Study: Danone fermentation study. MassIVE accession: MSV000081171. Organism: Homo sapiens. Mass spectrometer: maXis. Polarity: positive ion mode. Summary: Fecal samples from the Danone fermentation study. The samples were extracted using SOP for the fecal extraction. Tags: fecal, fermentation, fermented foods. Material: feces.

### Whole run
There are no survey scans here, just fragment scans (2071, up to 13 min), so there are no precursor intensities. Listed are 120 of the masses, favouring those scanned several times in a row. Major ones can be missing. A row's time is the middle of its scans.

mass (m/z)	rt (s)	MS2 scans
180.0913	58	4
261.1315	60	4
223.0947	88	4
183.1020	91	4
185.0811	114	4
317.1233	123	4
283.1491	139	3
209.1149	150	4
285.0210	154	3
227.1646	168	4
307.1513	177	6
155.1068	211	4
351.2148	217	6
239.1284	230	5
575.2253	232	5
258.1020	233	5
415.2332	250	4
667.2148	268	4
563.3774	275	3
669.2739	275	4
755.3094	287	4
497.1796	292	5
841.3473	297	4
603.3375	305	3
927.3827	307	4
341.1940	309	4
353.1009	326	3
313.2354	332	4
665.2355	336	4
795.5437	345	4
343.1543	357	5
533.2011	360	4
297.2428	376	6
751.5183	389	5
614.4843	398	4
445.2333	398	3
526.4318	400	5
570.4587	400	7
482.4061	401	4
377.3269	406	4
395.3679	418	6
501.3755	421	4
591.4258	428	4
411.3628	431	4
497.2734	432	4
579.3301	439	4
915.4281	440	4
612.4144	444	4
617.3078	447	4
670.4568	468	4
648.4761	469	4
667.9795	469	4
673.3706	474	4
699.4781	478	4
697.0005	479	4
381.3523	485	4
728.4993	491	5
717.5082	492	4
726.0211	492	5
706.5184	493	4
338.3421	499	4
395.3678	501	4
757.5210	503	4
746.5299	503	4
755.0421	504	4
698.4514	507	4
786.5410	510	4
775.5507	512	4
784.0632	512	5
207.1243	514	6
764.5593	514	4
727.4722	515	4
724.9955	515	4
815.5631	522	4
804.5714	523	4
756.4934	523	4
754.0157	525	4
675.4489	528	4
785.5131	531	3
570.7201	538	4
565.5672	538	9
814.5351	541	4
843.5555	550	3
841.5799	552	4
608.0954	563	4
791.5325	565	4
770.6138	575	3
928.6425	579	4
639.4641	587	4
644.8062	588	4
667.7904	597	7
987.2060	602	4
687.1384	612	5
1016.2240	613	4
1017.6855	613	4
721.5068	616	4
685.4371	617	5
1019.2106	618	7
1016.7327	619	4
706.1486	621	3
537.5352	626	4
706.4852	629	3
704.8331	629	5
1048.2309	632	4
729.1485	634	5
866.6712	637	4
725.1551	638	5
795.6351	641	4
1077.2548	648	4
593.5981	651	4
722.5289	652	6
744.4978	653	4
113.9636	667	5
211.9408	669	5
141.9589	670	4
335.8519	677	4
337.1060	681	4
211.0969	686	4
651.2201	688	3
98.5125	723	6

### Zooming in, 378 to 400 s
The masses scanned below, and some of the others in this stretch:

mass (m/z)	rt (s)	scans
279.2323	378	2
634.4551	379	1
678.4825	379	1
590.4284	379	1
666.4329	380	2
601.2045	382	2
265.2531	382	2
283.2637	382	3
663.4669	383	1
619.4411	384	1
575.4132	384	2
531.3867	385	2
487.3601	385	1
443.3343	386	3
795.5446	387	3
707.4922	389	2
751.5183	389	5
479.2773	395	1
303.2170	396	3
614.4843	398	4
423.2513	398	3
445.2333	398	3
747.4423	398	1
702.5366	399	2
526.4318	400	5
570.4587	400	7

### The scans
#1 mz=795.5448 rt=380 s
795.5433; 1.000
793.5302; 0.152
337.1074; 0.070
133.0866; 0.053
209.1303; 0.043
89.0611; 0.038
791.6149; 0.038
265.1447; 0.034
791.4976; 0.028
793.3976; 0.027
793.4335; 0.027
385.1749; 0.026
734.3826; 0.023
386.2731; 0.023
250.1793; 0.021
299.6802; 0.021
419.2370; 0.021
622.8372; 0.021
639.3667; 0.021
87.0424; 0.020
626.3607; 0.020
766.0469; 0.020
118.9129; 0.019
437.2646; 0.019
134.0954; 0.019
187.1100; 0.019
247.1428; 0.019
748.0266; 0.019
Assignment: Best ion formula, uncertain: C39H80NaO14+. This ion alone may not settle the call.

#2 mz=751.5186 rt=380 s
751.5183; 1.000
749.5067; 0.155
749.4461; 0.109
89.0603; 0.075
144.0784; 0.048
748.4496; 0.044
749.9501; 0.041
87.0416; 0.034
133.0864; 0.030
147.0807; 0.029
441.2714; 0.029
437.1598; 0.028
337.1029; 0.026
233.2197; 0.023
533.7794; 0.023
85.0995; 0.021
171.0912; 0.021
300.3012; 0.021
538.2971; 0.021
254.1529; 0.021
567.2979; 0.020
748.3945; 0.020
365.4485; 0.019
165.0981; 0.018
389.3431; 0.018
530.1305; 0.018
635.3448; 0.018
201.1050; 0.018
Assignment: Best ion formula, uncertain: C37H76NaO13+. This ion alone may not settle the call.

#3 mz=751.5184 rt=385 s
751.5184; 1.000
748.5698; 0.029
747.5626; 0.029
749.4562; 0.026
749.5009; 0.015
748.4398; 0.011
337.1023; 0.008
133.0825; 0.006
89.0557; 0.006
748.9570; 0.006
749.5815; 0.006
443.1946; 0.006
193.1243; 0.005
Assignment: Best ion formula, uncertain: C37H76NaO13+. This ion alone may not settle the call.

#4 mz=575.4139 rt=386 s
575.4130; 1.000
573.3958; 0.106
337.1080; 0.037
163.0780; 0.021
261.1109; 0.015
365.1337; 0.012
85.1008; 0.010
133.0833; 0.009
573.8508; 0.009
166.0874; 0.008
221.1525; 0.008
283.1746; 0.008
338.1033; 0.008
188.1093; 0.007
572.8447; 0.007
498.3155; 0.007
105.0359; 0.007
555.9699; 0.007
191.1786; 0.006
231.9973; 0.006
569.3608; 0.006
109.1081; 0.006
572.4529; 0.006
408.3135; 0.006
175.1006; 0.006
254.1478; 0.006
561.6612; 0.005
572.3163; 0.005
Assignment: Best ion formula, uncertain: C29H60NaO9+. This ion alone may not settle the call.

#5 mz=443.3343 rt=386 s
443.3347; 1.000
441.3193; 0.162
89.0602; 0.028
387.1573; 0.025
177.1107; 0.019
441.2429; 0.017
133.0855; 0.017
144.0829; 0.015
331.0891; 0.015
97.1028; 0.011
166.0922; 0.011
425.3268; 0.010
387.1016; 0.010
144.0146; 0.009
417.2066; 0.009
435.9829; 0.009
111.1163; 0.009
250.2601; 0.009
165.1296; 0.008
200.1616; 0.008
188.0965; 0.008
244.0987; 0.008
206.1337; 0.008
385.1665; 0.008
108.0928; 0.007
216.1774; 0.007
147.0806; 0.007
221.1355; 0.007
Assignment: Small ions: 111.1163 C8H15+, 89.0602 C4H9O2+. Commonly read as 89.0602 (polyethylene glycol unit), though other structures fit. Candidate ion formulas, none certain: C25H47O6+ 0.36. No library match.

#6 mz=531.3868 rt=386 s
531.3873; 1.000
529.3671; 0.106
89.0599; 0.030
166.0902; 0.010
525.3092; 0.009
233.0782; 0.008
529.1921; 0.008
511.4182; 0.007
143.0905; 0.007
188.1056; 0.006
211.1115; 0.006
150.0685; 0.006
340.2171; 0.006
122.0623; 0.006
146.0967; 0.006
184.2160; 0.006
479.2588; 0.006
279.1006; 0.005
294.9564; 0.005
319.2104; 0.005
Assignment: Best ion formula, uncertain: C27H56NaO8+. This ion alone may not settle the call.

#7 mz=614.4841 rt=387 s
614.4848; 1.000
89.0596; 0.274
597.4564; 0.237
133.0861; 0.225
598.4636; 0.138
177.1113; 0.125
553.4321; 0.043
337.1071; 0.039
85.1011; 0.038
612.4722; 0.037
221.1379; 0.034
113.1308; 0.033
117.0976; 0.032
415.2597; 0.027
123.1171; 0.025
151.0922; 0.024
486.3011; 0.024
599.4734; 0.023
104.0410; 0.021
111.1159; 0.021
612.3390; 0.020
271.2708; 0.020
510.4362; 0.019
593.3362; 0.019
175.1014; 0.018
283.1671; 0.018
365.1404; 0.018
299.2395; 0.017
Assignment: Tentatively CCCCCCCCCCCCCOCCOCCOCCOCCOCCOCCOCCOCCOCCO or a related isomer (C31H64O10, [M+NH4]+). Confidence 0.51.
Candidates for C31H64O10 [M+NH4]+, with the chance of each: CCCCCCCCCCCCCOCCOCCOCCOCCOCCOCCOCCOCCOCCO, p=0.37 | CC(C)CCCCCCCCCCOCCOCCOCCOCCOCCOCCOCCOCCOCCO, p=0.06 | CCCCCCCCCCC(C)COCCOCCOCCOCCOCCOCCOCCOCCOCCO, p=0.04 | not listed, p=0.53
Peak formulas, by exact mass: m/z 614.4848 precursor | m/z 597.4564 C31H65O10+ (NH3 lost) | m/z 553.4321 C29H61O9+ (C2H7NO lost) | m/z 221.1379 C10H21O5+ | m/z 177.1113 C8H17O4+ | m/z 133.0861 C6H13O3+ | m/z 123.1171 C9H15+ | m/z 111.1159 C8H15+ | m/z 89.0596 C4H9O2+ | m/z 85.1011 C6H13+

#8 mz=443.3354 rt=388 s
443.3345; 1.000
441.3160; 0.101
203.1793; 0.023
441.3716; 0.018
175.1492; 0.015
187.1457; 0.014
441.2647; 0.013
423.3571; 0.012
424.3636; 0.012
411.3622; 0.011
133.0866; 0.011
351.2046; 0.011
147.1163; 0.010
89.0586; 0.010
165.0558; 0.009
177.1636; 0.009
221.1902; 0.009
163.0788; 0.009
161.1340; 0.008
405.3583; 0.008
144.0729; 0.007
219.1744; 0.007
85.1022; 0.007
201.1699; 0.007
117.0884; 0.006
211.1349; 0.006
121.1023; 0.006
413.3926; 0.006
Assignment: Small ions: 147.1163 C11H15+, 133.0866 C6H13O3+. No formula scored well. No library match.

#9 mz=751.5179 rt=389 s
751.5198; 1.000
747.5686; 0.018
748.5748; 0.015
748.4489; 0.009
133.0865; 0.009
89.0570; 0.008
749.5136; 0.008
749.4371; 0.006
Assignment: Best ion formula, uncertain: C37H76NaO13+. This ion alone may not settle the call.

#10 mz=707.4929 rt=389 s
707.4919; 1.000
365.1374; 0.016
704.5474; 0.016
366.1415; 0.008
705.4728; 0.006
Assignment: Best ion formula, uncertain: C35H72NaO12+. This ion alone may not settle the call.

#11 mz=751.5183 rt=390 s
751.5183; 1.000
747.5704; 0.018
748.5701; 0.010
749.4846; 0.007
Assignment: Best ion formula, uncertain: C37H76NaO13+. This ion alone may not settle the call.

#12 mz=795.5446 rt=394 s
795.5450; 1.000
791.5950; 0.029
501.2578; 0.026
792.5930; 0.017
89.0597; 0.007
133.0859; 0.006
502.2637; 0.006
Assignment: Best ion formula, uncertain: C39H80NaO14+. This ion alone may not settle the call.

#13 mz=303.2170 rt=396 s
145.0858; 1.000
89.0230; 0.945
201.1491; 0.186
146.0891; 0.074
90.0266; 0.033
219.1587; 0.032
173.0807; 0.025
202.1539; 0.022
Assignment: Likely dibutyl 2-butoxybutanedioate, CCCCOC(=O)CC(OCCCC)C(=O)OCCCC (C16H30O5, [M+H]+). Confidence 0.72.
Candidates for C16H30O5 [M+H]+, with the chance of each: dibutyl 2-butoxybutanedioate, CCCCOC(=O)CC(OCCCC)C(=O)OCCCC, p=0.72 | bis(2-methylpropyl) 2-(2-methylpropoxy)butanedioate, CC(C)COC(=O)CC(OCC(C)C)C(=O)OCC(C)C, p=0.03 | not listed, p=0.25
Peak formulas, by exact mass: m/z 201.1491 C11H21O3+ | m/z 145.0858 C7H13O3+ | m/z 89.0230 C3H5O3+

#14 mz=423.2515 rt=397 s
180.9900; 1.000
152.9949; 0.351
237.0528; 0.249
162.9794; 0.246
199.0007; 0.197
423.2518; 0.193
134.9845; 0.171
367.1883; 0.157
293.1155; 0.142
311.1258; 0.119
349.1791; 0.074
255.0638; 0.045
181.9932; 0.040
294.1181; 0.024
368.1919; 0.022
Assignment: Likely dibutyl 2-dibutoxyphosphorylbutanedioate, CCCCOC(=O)CC(C(=O)OCCCC)P(=O)(OCCCC)OCCCC (C20H39O7P, [M+H]+). Confidence 0.76.
Candidates for C20H39O7P [M+H]+, with the chance of each: dibutyl 2-dibutoxyphosphorylbutanedioate, CCCCOC(=O)CC(C(=O)OCCCC)P(=O)(OCCCC)OCCCC, p=0.76 | not listed, p=0.24
Peak formulas, by exact mass: m/z 423.2518 precursor | m/z 367.1883 C16H32O7P+ (C4H8 lost) | m/z 311.1258 C12H24O7P+ | m/z 293.1155 C12H22O6P+ | m/z 255.0638 C8H16O7P+ | m/z 237.0528 C8H14O6P+ | m/z 199.0007 C4H8O7P+ | m/z 180.9900 C4H6O6P+ | m/z 162.9794 C4H4O5P+ | m/z 152.9949 C3H6O5P+ | m/z 134.9845 C3H4O4P+

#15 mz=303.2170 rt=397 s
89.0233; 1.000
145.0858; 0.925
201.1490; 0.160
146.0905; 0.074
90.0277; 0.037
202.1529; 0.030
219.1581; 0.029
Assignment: Likely dibutyl 2-butoxybutanedioate, CCCCOC(=O)CC(OCCCC)C(=O)OCCCC (C16H30O5, [M+H]+). Confidence 0.72.
Candidates for C16H30O5 [M+H]+, with the chance of each: dibutyl 2-butoxybutanedioate, CCCCOC(=O)CC(OCCCC)C(=O)OCCCC, p=0.72 | bis(2-methylpropyl) 2-(2-methylpropoxy)butanedioate, CC(C)COC(=O)CC(OCC(C)C)C(=O)OCC(C)C, p=0.03 | not listed, p=0.25
Peak formulas, by exact mass: m/z 201.1490 C11H21O3+ | m/z 145.0858 C7H13O3+ | m/z 89.0233 C3H5O3+

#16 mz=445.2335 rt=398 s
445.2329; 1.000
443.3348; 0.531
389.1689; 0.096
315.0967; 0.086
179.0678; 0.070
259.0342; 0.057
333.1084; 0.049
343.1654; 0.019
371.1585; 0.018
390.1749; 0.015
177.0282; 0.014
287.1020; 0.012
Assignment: Appears at about the same time as scan 14, and the two masses fit one molecule, C20H39O7P, as [M+H]+ there and [M+Na]+ here. That would make the ion C20H39NaO7P+.

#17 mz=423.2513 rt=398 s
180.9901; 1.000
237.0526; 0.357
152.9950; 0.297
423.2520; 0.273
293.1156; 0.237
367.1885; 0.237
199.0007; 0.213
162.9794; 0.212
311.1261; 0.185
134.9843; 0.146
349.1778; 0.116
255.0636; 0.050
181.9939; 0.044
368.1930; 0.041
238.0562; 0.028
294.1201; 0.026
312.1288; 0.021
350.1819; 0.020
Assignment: Likely dibutyl 2-dibutoxyphosphorylbutanedioate, CCCCOC(=O)CC(C(=O)OCCCC)P(=O)(OCCCC)OCCCC (C20H39O7P, [M+H]+). Confidence 0.76.
Candidates for C20H39O7P [M+H]+, with the chance of each: dibutyl 2-dibutoxyphosphorylbutanedioate, CCCCOC(=O)CC(C(=O)OCCCC)P(=O)(OCCCC)OCCCC, p=0.76 | not listed, p=0.24
Peak formulas, by exact mass: m/z 423.2520 precursor | m/z 367.1885 C16H32O7P+ (C4H8 lost) | m/z 349.1778 C16H30O6P+ (C4H10O lost) | m/z 311.1261 C12H24O7P+ | m/z 293.1156 C12H22O6P+ | m/z 255.0636 C8H16O7P+ | m/z 237.0526 C8H14O6P+ | m/z 199.0007 C4H8O7P+ | m/z 180.9901 C4H6O6P+ | m/z 162.9794 C4H4O5P+ | m/z 152.9950 C3H6O5P+ | m/z 134.9843 C3H4O4P+

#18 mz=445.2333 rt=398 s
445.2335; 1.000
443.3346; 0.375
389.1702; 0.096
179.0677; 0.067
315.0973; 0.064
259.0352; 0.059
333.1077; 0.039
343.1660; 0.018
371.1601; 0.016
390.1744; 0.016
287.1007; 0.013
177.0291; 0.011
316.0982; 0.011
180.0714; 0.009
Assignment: Comes out with scan 14, and the two masses fit one molecule, C20H39O7P, as [M+H]+ there and [M+Na]+ here. So this ion is probably C20H39NaO7P+.

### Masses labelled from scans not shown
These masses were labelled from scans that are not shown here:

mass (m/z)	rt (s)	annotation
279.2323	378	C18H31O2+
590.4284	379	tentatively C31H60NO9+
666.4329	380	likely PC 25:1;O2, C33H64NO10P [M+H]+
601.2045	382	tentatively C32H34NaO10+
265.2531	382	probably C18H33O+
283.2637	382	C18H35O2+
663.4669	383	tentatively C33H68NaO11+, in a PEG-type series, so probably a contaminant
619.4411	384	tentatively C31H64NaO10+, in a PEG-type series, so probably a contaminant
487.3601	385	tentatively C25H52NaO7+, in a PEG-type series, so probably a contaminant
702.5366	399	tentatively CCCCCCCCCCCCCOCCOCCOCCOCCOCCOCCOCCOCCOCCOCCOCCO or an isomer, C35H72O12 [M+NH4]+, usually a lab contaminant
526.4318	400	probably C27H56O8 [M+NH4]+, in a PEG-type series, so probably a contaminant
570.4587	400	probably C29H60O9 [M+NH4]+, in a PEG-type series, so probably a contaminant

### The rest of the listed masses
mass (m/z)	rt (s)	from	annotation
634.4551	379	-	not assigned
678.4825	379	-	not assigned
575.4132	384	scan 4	tentatively C29H60NaO9+, in a PEG-type series, so probably a contaminant
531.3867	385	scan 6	tentatively C27H56NaO8+, in a PEG-type series, so probably a contaminant
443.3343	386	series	likely an ethoxylated polymer, one of a series 44.026 Da apart in neutral mass
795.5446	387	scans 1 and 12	tentatively C39H80NaO14+, in a PEG-type series, so probably a contaminant
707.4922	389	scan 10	tentatively C35H72NaO12+, in a PEG-type series, so probably a contaminant
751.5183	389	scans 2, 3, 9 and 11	tentatively C37H76NaO13+, in a PEG-type series, so probably a contaminant
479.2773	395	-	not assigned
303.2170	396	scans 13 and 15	likely dibutyl 2-butoxybutanedioate, C16H30O5 [M+H]+, usually a lab contaminant
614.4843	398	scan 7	tentatively CCCCCCCCCCCCCOCCOCCOCCOCCOCCOCCOCCOCCOCCO or an isomer, C31H64O10 [M+NH4]+, usually a lab contaminant
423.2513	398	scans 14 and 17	likely dibutyl 2-dibutoxyphosphorylbutanedioate, C20H39O7P [M+H]+, usually a lab contaminant
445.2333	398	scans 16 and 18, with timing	probably [M+Na]+ of the molecule that gives 423.2513 (likely dibutyl 2-dibutoxyphosphorylbutanedioate), usually a lab contaminant
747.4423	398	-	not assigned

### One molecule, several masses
- At 398 s, 2 masses probably come from one molecule, likely dibutyl 2-dibutoxyphosphorylbutanedioate (C20H39O7P), usually a lab contaminant: 423.2513 [M+H]+ and 445.2333 [M+Na]+.